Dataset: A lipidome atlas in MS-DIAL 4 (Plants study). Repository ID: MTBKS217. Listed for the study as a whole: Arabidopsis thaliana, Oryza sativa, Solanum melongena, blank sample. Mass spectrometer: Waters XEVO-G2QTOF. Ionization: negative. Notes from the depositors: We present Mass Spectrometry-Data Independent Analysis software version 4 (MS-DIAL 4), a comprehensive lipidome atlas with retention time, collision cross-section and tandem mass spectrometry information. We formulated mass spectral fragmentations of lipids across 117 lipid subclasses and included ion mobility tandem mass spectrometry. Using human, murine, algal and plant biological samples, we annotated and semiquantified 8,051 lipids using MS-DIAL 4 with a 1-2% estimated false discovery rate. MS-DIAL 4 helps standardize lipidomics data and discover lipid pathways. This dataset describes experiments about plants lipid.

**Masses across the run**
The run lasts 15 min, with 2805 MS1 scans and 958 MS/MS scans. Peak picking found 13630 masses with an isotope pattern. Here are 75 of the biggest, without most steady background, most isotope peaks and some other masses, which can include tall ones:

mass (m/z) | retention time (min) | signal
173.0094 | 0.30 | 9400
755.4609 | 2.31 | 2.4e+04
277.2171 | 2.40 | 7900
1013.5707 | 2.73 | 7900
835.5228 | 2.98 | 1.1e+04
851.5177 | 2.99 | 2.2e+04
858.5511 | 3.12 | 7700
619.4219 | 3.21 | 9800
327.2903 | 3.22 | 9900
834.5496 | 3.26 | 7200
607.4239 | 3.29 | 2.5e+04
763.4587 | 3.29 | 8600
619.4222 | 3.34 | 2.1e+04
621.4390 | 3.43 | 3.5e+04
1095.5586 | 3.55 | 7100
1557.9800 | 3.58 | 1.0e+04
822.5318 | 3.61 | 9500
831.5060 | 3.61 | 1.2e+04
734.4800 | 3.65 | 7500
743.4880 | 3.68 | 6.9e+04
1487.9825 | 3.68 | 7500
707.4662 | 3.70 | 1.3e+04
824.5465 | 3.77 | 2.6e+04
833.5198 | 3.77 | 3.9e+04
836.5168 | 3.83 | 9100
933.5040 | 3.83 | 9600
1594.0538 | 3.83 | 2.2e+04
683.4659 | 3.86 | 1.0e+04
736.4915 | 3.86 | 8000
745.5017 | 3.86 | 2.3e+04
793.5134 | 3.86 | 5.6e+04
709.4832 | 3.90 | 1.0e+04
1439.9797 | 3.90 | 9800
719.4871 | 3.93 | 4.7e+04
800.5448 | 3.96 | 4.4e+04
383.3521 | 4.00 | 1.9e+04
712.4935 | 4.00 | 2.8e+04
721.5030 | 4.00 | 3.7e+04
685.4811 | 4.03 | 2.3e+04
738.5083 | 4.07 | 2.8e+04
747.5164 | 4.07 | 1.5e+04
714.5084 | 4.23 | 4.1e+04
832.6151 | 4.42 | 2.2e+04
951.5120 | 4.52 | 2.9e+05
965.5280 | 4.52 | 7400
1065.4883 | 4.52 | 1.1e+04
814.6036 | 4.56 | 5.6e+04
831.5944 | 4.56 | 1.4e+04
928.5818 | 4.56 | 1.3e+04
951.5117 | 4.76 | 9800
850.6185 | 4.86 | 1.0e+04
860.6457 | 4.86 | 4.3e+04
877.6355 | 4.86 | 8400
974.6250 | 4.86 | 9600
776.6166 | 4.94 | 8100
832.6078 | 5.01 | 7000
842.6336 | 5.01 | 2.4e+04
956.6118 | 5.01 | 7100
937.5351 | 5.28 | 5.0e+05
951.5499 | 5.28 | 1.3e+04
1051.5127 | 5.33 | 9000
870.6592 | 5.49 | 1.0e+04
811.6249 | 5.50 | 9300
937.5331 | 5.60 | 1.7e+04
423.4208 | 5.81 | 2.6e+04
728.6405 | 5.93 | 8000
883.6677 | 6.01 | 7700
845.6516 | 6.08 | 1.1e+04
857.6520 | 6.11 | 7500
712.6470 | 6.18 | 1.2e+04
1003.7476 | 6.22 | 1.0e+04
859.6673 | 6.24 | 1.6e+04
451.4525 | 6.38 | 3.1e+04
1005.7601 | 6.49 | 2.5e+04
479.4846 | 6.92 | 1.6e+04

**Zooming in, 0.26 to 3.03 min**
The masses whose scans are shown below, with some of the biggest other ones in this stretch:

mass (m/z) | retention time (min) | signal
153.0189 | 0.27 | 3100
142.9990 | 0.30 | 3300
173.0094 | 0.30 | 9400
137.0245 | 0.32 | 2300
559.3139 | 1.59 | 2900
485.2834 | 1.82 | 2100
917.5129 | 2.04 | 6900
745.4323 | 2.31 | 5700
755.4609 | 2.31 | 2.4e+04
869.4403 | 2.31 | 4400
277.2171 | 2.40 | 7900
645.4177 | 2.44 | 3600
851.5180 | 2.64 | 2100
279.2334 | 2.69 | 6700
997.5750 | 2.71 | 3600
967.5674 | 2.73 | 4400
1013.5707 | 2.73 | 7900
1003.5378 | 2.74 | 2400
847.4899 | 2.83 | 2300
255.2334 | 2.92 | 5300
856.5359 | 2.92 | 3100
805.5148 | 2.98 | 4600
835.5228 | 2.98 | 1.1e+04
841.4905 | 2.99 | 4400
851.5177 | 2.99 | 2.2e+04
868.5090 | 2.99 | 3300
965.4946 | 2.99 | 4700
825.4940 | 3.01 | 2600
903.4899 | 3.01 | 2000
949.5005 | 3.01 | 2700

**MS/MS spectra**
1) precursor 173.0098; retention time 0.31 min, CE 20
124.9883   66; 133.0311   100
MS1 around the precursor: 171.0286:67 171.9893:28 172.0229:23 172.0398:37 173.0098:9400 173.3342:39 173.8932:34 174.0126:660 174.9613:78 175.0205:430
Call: Ion formula probably C6H5O6-. Some main peaks are unassigned, so the spectrum may be mixed.

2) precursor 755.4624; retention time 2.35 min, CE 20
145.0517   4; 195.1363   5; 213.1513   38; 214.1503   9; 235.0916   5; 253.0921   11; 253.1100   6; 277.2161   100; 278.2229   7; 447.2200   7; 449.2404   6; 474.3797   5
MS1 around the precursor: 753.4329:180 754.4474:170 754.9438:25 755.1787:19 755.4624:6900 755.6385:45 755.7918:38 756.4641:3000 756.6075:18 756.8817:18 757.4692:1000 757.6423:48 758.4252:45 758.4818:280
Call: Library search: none. Formula candidates: C39H68N2O10P- 0.08.

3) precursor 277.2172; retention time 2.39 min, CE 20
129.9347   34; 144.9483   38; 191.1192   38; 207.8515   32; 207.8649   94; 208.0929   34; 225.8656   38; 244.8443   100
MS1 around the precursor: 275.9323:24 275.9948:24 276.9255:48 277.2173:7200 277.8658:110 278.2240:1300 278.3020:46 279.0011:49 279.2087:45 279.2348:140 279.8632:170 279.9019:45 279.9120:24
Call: Ion formula probably C18H29O2-. This scan alone may not settle the call. Some main peaks are unassigned, so the spectrum may be mixed.

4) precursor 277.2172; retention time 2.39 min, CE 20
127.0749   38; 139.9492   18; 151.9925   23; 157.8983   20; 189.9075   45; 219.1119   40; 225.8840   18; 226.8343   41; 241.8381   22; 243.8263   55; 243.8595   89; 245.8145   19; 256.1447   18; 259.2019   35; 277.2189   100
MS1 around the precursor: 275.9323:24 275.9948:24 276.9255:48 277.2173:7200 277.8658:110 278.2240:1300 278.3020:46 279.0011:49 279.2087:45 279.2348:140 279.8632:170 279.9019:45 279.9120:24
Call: Ion formula probably C18H29O2-. Some main peaks are unassigned, so the spectrum may be mixed.

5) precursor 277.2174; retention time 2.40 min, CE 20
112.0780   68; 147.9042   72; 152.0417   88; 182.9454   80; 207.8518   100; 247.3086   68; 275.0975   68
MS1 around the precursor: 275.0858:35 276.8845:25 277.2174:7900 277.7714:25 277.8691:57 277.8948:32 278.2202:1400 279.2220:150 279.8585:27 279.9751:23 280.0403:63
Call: Ion formula probably C18H29O2-. This scan alone may not settle the call. Some main peaks are unassigned, so the spectrum may be mixed.

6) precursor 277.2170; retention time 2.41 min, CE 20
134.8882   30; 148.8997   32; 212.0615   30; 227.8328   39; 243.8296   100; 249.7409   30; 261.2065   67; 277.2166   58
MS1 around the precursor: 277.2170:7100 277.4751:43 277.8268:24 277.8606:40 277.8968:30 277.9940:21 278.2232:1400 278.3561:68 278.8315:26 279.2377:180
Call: Ion formula probably C18H29O2-. This scan alone may not settle the call. Some main peaks are unassigned, so the spectrum may be mixed.

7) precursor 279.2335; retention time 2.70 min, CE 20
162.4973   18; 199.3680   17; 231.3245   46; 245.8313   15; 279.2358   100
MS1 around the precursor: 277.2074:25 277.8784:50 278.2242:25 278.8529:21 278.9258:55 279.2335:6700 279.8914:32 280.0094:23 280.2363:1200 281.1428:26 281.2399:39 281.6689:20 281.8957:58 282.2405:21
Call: Ion formula probably C18H31O2-. This scan alone may not settle the call.

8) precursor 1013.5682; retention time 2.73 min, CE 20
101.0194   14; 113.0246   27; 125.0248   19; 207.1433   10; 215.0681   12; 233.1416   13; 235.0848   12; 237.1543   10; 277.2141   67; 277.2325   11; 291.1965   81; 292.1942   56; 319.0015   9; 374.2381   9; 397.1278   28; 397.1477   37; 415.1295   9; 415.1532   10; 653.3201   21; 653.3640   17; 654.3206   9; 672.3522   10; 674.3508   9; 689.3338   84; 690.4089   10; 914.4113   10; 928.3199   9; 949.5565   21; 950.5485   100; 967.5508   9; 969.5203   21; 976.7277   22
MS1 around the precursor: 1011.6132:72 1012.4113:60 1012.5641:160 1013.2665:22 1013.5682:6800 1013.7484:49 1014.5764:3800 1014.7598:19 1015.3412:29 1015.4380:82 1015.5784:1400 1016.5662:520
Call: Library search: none. Formula: undetermined. Mass differences fit CH2O2 + H2O to 949.5565.

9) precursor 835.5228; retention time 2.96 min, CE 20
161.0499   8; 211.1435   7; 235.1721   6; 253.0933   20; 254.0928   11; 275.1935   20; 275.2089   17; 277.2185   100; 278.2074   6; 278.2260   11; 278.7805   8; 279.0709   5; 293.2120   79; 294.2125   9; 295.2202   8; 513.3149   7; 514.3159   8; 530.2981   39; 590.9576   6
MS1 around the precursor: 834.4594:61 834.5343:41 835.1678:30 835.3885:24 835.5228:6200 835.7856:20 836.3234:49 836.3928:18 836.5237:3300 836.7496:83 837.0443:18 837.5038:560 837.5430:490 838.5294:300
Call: Ion formula probably C46H75O13-. This scan alone may not settle the call.
Fragment ions:
- 235.1721 C15H23O2-
- 253.0933 C9H17O8-
- 277.2185 C18H29O2-
- 279.0709 C10H15O9-
- 293.2120 C18H29O3-

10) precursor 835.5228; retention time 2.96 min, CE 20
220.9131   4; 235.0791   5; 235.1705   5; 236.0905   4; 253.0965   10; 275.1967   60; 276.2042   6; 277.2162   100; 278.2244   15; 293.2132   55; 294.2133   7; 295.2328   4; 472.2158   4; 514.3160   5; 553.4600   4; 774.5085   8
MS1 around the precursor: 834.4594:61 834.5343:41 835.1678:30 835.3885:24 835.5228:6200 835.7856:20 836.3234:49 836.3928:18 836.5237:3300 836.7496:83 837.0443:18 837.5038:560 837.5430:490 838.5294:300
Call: Ion formula probably C46H75O13-. This scan alone may not settle the call.
Fragment ions:
- 235.1705 C15H23O2-
- 277.2162 C18H29O2-
- 293.2132 C18H29O3-
- 553.4600 C37H61O3-

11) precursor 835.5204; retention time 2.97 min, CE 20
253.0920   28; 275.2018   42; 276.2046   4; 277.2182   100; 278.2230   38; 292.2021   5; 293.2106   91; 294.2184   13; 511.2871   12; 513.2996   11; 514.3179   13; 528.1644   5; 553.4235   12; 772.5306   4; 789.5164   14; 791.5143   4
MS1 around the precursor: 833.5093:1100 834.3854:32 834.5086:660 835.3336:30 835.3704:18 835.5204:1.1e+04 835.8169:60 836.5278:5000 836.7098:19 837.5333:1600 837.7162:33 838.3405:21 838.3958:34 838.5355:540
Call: Ion formula probably C46H75O13-. This scan alone may not settle the call.
Fragment ions:
- 253.0920 C9H17O8-
- 275.2018 C18H27O2-
- 277.2182 C18H29O2-
- 293.2106 C18H29O3-
- 511.2871 C27H43O9-
- 553.4235 C36H57O4-
- 789.5164 C45H73O11- (CH2O2 lost)

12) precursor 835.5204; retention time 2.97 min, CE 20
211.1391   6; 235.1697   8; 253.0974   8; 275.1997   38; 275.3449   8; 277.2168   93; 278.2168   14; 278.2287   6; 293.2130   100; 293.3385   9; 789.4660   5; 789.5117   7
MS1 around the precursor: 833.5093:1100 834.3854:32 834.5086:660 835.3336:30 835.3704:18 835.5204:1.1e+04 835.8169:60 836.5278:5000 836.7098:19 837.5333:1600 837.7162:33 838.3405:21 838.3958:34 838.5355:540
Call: Ion formula probably C46H75O13-. This scan alone may not settle the call.
Fragment ions:
- 235.1697 C15H23O2-
- 275.1997 C18H27O2-
- 277.2168 C18H29O2-
- 293.2130 C18H29O3-
- 789.5117 C45H73O11- (CH2O2 lost)

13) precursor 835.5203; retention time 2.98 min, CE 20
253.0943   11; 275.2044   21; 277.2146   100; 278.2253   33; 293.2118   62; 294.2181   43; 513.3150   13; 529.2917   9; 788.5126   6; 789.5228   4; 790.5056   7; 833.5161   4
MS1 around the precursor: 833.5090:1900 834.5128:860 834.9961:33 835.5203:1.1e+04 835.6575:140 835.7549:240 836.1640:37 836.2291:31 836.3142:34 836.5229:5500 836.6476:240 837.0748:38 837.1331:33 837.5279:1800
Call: Ion formula probably C46H75O13-. This scan alone may not settle the call.
Fragment ions:
- 253.0943 C9H17O8-
- 277.2146 C18H29O2-
- 293.2118 C18H29O3-
- 789.5228 C45H73O11- (CH2O2 lost)

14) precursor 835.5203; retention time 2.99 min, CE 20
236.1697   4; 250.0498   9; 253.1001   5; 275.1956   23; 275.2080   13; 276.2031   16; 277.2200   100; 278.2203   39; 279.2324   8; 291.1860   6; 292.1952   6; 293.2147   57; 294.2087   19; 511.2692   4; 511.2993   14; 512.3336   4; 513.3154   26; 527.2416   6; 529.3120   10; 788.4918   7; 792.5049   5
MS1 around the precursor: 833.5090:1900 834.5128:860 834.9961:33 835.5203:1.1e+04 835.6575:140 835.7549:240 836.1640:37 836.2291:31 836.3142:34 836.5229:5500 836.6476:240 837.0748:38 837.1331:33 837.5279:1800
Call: Ion formula probably C46H75O13-. This scan alone may not settle the call.

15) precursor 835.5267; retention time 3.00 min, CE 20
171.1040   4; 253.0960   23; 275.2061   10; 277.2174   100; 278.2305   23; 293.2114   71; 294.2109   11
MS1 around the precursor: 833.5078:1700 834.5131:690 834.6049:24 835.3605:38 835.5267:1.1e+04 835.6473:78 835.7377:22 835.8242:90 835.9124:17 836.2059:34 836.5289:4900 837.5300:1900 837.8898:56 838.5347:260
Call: Ion formula probably C46H75O13-. This scan alone may not settle the call.
Fragment ions:
- 171.1040 C9H15O3-
- 277.2174 C18H29O2-
- 293.2114 C18H29O3-

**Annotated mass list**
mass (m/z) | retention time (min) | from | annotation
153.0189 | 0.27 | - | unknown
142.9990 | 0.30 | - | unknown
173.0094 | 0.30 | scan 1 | tentatively C6H5O6- (the spectrum may be mixed)
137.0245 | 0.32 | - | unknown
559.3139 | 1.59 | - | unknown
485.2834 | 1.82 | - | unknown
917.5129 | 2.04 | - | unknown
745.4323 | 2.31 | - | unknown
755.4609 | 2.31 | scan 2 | unknown
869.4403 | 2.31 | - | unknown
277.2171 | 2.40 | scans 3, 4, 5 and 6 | tentatively C18H29O2- (the spectrum may be mixed)
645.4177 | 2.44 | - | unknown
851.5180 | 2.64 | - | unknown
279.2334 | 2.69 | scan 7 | tentatively C18H31O2-
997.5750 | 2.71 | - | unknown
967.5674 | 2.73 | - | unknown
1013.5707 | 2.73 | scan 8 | unknown
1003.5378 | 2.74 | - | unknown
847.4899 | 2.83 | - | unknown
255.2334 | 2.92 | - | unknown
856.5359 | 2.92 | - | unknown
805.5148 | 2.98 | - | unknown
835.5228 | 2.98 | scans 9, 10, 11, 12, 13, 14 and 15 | tentatively C46H75O13-
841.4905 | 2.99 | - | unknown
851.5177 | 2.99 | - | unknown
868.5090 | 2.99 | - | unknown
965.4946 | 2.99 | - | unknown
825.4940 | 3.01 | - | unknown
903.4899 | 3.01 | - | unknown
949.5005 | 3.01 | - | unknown